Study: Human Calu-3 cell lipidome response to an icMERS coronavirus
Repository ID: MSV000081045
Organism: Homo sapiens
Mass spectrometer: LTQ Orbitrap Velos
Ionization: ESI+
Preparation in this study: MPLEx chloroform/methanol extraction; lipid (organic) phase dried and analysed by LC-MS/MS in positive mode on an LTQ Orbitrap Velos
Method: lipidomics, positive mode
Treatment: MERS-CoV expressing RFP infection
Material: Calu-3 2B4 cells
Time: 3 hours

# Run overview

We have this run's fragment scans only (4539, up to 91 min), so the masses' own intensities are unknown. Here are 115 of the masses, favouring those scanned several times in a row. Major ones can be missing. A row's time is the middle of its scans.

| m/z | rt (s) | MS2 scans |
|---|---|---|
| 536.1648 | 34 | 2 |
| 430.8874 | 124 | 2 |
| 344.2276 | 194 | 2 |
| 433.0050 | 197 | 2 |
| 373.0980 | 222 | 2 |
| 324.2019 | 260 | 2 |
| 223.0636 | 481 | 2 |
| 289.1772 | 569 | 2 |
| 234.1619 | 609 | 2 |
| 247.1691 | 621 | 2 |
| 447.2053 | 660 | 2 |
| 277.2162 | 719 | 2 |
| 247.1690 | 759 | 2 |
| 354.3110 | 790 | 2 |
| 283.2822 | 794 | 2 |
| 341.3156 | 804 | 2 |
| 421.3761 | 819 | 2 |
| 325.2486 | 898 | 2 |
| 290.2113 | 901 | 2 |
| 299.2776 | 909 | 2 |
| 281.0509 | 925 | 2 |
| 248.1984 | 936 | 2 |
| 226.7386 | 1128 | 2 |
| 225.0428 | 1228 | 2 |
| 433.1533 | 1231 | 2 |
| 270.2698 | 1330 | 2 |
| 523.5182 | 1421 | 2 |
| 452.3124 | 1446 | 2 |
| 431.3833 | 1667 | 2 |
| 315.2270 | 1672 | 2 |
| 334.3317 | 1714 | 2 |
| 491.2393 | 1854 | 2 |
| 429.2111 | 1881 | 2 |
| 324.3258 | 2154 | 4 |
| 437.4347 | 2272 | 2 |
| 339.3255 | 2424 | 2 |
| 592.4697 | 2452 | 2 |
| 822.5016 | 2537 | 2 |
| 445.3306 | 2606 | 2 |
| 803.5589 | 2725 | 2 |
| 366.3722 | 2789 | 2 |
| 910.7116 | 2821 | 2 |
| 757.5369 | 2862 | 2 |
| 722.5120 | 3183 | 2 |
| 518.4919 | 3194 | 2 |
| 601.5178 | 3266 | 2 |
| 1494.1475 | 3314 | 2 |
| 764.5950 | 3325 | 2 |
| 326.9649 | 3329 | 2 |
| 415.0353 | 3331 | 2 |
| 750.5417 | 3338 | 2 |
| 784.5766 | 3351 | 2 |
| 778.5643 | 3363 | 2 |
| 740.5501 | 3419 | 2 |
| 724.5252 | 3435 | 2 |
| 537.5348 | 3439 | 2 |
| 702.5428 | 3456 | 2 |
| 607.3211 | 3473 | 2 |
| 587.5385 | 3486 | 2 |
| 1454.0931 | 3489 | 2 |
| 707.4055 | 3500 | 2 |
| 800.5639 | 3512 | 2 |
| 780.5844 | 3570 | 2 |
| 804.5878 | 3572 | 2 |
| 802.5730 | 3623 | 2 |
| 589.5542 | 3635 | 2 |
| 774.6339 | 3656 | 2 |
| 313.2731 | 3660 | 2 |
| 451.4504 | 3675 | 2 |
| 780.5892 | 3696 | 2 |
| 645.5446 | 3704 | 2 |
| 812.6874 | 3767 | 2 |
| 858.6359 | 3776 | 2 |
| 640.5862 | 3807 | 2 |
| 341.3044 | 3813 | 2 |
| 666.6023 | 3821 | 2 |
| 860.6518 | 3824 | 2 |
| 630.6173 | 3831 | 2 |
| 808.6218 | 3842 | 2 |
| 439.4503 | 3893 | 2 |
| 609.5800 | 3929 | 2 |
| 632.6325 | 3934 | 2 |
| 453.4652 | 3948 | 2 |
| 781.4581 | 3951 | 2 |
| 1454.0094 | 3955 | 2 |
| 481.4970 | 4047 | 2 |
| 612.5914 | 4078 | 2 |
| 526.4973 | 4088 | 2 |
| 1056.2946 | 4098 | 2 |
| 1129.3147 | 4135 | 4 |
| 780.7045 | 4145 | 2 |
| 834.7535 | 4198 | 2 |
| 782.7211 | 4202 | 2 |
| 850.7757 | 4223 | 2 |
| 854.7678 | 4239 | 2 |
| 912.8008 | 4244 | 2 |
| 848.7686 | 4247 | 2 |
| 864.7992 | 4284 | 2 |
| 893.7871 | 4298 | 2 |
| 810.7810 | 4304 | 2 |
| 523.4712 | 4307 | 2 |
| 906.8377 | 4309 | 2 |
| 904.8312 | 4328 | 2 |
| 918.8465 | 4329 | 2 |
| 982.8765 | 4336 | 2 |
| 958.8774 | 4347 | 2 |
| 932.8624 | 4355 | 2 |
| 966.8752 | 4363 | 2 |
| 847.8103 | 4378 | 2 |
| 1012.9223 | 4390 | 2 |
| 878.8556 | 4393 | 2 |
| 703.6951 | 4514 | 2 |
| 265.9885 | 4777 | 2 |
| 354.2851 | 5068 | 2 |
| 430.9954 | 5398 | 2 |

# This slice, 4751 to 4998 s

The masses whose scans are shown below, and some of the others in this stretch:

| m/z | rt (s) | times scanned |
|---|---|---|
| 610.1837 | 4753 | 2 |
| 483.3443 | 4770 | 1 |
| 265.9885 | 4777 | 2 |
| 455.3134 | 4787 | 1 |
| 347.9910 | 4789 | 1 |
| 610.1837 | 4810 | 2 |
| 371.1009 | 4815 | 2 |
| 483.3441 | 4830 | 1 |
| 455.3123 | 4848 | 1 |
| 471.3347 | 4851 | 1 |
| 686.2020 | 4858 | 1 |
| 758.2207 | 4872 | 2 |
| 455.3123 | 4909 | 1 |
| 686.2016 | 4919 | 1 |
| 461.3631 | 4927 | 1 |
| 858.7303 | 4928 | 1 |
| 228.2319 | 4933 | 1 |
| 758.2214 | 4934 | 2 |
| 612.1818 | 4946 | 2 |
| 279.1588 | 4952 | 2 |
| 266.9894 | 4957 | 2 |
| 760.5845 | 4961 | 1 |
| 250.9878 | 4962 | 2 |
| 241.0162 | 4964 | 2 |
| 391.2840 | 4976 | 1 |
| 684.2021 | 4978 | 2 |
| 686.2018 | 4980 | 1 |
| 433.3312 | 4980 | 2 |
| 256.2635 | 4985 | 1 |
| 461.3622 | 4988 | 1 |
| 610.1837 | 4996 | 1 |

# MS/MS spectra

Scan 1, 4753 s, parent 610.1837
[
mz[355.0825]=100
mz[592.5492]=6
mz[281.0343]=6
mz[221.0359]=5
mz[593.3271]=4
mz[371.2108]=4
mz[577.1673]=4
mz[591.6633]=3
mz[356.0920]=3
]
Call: Likely siloxane background ion. A better scan would help confirm this.

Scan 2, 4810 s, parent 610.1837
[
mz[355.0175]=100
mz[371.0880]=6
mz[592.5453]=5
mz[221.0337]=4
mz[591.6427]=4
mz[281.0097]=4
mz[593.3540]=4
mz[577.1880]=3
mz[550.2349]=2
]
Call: Likely siloxane background ion. A better scan would help confirm this.

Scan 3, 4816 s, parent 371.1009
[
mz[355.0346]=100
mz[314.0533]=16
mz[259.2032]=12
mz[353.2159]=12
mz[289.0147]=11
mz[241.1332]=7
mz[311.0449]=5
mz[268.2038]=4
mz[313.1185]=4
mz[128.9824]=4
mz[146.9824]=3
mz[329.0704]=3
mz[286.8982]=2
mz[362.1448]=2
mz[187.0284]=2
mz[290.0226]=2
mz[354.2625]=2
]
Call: Likely siloxane background ion. A better scan would help confirm this.

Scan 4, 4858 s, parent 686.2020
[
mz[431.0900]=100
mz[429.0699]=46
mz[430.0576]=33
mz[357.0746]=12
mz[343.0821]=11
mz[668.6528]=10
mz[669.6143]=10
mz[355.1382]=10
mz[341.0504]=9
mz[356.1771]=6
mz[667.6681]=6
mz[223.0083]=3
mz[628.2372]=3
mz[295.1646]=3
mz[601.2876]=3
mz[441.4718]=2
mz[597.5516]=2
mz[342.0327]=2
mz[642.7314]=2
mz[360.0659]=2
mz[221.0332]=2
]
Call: Likely siloxane background ion. A better scan would help confirm this.

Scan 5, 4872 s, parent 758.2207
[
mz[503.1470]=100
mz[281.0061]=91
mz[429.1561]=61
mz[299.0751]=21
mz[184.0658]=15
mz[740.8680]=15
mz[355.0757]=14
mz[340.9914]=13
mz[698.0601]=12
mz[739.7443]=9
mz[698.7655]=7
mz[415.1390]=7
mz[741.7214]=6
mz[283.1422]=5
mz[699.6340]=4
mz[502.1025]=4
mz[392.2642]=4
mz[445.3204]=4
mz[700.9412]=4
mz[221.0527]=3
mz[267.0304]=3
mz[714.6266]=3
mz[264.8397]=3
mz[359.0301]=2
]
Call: Likely siloxane background ion. A better scan would help confirm this.

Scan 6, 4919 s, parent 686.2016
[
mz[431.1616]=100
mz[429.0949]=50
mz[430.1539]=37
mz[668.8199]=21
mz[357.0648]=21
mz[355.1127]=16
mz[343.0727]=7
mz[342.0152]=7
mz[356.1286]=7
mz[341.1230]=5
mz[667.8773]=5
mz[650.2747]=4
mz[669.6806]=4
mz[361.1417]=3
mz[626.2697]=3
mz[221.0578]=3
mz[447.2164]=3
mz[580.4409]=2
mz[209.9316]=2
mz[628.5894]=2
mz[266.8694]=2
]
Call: Likely siloxane background ion. A better scan would help confirm this.

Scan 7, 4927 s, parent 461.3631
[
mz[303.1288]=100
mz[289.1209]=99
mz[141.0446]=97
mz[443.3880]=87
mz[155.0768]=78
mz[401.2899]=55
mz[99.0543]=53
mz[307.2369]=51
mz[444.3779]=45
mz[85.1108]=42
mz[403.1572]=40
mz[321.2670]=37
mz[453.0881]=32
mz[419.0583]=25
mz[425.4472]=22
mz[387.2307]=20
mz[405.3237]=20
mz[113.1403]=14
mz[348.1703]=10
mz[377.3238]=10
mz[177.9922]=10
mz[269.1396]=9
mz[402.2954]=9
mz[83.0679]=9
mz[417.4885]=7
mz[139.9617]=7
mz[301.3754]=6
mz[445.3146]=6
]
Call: Best ion formula, uncertain: C29H49O4+. A better scan would help confirm this. Much of the strong signal is not assigned to this ion.

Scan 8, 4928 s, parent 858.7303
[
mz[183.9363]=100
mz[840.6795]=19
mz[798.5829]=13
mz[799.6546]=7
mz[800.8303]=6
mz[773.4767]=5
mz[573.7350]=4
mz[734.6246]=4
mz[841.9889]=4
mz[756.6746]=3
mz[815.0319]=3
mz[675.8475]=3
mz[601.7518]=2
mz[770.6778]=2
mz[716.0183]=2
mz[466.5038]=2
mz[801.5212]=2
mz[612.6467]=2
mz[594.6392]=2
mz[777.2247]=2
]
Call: Best ion formula, uncertain: C50H101NO7P+. Another ion of the same compound would help confirm this. Much of the strong signal is not assigned to this ion.

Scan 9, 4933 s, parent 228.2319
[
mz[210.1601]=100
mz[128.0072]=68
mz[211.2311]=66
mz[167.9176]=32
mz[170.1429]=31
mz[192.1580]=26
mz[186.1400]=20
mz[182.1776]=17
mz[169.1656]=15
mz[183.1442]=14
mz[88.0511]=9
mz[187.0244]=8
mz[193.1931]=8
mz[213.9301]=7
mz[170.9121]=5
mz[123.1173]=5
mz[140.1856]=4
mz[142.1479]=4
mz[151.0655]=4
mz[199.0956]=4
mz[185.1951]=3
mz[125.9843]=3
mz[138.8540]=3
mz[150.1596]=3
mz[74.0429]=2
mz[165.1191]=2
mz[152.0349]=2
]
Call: Best ion formula, uncertain: C14H30NO+. Much of the strong signal is not assigned to this ion.

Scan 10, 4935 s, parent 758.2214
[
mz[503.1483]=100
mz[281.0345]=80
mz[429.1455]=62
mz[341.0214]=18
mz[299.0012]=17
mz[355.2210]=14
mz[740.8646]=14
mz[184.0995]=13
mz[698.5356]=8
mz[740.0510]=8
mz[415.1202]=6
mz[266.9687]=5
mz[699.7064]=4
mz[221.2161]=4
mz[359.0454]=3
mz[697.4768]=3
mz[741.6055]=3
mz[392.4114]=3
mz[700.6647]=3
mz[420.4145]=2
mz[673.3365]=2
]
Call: Likely siloxane background ion. A better scan would help confirm this.

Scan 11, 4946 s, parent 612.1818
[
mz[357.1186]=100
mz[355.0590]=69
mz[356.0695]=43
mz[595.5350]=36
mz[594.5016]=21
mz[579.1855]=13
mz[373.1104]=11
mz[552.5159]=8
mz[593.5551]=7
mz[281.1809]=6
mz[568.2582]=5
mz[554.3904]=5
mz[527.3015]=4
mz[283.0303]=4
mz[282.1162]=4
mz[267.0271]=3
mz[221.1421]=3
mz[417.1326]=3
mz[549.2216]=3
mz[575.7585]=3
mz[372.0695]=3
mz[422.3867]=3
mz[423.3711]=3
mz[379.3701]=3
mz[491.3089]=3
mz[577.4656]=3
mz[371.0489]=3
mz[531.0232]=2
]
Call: Ranked ion formulas (unconfirmed): C29H30N3O12+, score 0.11.

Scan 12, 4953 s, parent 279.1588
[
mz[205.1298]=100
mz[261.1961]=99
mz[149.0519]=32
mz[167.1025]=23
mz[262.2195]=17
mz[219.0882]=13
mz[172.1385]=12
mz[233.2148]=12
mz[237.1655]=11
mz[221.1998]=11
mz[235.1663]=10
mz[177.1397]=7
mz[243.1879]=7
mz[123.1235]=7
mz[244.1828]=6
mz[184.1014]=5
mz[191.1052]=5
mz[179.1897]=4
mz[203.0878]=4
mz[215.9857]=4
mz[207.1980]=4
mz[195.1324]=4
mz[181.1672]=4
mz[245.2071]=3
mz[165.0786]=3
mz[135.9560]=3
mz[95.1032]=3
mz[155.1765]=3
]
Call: Best ion formula, uncertain: C16H23O4+. A better scan would help confirm this. Much of the strong signal is not assigned to this ion.

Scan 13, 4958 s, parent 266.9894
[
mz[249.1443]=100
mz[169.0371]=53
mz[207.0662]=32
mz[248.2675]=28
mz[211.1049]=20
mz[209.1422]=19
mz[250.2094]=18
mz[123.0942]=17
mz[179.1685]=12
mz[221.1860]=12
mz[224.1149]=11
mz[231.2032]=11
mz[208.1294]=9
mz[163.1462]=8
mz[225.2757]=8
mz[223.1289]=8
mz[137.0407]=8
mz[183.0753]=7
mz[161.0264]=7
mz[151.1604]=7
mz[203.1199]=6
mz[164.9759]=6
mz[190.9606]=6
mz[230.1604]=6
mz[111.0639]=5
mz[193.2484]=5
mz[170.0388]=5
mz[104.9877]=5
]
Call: Likely inorganic or metal-containing ion. A better scan would help confirm this.

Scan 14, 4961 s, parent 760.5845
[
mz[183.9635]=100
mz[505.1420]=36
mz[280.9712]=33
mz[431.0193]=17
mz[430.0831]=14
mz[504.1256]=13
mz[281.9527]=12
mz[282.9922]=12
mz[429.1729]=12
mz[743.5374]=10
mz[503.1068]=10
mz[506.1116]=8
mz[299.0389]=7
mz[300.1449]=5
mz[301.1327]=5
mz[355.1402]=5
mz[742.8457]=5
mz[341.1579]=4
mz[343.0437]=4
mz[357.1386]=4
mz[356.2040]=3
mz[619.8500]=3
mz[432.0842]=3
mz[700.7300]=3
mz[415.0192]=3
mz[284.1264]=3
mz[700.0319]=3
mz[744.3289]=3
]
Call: Best ion formula, uncertain: C42H83NO8P+.

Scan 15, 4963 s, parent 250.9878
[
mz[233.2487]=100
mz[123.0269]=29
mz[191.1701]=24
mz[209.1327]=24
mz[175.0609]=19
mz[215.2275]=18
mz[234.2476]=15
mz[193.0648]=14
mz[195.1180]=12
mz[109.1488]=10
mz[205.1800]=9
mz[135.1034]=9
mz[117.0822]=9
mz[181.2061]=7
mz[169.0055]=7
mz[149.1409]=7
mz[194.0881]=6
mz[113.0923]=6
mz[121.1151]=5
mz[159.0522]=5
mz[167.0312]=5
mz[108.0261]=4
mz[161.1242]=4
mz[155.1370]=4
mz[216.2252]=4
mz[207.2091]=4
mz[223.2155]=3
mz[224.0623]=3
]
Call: Likely inorganic or metal-containing ion. A better scan would help confirm this.

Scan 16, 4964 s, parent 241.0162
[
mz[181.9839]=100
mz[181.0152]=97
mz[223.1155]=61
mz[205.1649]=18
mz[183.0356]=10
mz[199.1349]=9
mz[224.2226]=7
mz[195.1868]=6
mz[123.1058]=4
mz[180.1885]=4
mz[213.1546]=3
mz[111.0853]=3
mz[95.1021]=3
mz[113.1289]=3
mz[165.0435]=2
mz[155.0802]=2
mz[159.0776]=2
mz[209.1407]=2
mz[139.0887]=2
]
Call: Likely inorganic or metal-containing ion. A better scan would help confirm this.

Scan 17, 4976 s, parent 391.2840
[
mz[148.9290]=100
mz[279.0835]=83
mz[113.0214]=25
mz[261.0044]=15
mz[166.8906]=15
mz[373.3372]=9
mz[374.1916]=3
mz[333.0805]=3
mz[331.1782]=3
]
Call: Best ion formula, uncertain: C24H39O4+. A better scan would help confirm this. Much of the strong signal is not assigned to this ion.

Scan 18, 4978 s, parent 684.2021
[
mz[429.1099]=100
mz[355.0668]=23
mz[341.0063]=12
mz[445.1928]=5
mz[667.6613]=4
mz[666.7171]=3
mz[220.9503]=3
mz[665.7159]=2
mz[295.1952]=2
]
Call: Likely siloxane background ion. A better scan would help confirm this.

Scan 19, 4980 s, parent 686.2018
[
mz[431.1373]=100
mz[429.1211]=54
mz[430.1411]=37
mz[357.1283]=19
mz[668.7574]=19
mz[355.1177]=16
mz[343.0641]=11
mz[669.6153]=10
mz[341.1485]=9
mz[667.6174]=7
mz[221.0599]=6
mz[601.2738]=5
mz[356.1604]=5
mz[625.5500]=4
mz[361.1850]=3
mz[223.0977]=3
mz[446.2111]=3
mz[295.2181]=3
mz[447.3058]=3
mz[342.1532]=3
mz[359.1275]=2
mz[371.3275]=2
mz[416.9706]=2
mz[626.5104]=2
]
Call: Likely siloxane background ion. A better scan would help confirm this.

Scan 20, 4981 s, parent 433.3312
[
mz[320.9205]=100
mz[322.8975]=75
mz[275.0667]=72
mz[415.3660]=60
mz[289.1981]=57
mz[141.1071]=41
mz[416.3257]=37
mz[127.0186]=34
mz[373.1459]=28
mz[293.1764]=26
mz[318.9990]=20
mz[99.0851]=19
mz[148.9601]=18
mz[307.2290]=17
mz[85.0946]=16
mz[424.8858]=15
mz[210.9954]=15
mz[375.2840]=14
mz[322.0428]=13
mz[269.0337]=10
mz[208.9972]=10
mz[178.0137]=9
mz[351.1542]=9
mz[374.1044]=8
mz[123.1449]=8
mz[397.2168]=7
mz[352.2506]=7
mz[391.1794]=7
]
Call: Best ion formula, uncertain: C27H45O4+. A better scan would help confirm this. Much of the strong signal is not assigned to this ion.

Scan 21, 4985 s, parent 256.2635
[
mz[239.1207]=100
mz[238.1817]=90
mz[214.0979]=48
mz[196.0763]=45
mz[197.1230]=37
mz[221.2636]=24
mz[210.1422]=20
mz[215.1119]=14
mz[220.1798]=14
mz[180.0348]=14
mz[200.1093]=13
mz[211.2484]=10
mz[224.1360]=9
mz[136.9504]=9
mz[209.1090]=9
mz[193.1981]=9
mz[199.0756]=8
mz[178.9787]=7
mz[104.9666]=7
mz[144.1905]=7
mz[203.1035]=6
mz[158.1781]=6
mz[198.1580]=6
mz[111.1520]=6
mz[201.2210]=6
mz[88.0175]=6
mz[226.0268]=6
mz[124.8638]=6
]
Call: Best ion formula, uncertain: C16H34NO+. A better scan would help confirm this.

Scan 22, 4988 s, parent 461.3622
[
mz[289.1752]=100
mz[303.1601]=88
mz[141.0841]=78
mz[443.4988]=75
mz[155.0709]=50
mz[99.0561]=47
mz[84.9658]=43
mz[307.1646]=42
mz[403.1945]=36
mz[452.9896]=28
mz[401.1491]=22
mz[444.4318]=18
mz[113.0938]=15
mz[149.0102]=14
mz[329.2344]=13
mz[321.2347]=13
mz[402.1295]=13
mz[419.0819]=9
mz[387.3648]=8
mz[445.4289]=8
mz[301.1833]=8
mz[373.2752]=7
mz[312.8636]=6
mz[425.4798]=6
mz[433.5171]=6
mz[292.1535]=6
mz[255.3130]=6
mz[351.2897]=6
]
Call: Best ion formula, uncertain: C29H49O4+. A better scan would help confirm this. Much of the strong signal is not assigned to this ion.

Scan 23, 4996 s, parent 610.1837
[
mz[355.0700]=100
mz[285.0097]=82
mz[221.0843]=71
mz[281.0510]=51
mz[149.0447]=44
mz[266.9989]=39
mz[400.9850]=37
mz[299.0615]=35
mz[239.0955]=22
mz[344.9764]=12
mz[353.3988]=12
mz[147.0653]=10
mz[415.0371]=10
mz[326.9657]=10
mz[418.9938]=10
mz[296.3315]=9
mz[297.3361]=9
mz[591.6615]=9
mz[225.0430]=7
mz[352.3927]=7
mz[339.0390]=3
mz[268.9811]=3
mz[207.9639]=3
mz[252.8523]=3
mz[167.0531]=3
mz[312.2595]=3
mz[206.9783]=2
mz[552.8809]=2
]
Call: By mass alone: 149.0447 C5H9O5+, 147.0653 C6H11O4+.

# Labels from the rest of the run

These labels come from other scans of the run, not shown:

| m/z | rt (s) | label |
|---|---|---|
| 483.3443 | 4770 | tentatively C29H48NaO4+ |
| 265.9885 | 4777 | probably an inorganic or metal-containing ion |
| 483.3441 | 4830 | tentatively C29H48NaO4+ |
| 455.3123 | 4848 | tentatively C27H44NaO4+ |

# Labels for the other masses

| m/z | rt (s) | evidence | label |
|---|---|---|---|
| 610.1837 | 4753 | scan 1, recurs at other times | probably a siloxane background ion (perhaps background, or a peak's tail) |
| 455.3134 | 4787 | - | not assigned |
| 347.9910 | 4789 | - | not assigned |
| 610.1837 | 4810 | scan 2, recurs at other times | probably a siloxane background ion (perhaps background, or a peak's tail) |
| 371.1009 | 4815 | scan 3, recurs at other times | probably a siloxane background ion (perhaps background, or a peak's tail) |
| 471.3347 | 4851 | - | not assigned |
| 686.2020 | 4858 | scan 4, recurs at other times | probably a siloxane background ion (perhaps background, or a peak's tail) |
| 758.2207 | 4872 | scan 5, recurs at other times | probably a siloxane background ion (perhaps background, or a peak's tail) |
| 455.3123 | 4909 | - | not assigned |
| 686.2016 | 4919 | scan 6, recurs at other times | probably a siloxane background ion (perhaps background, or a peak's tail) |
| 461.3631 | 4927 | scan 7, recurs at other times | tentatively C29H49O4+ (the spectrum may be mixed) (perhaps background, or a peak's tail) |
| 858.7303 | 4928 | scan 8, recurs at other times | tentatively C50H101NO7P+ (the spectrum may be mixed) (perhaps background, or a peak's tail) |
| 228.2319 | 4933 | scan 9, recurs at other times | tentatively C14H30NO+ (the spectrum may be mixed) (perhaps background, or a peak's tail) |
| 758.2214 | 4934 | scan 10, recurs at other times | probably a siloxane background ion (perhaps background, or a peak's tail) |
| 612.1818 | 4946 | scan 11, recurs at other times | not assigned (perhaps background, or a peak's tail) |
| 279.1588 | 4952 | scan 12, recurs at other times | tentatively C16H23O4+ (the spectrum may be mixed) (perhaps background, or a peak's tail) |
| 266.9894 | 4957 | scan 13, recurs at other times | probably an inorganic or metal-containing ion (perhaps background, or a peak's tail) |
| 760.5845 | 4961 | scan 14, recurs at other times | tentatively C42H83NO8P+ (perhaps background, or a peak's tail) |
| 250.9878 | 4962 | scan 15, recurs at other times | probably an inorganic or metal-containing ion (perhaps background, or a peak's tail) |
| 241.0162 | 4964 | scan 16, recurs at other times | probably an inorganic or metal-containing ion (perhaps background, or a peak's tail) |
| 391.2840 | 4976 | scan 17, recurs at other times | tentatively C24H39O4+ (the spectrum may be mixed) (perhaps background, or a peak's tail) |
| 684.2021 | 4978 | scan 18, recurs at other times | probably a siloxane background ion (perhaps background, or a peak's tail) |
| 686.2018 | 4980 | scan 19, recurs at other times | probably a siloxane background ion (perhaps background, or a peak's tail) |
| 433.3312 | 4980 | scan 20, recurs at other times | tentatively C27H45O4+ (the spectrum may be mixed) (perhaps background, or a peak's tail) |
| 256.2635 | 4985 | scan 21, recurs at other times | tentatively C16H34NO+ (perhaps background, or a peak's tail) |
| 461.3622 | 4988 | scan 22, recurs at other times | tentatively C29H49O4+ (the spectrum may be mixed) (perhaps background, or a peak's tail) |
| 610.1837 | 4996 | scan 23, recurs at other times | not assigned (perhaps background, or a peak's tail) |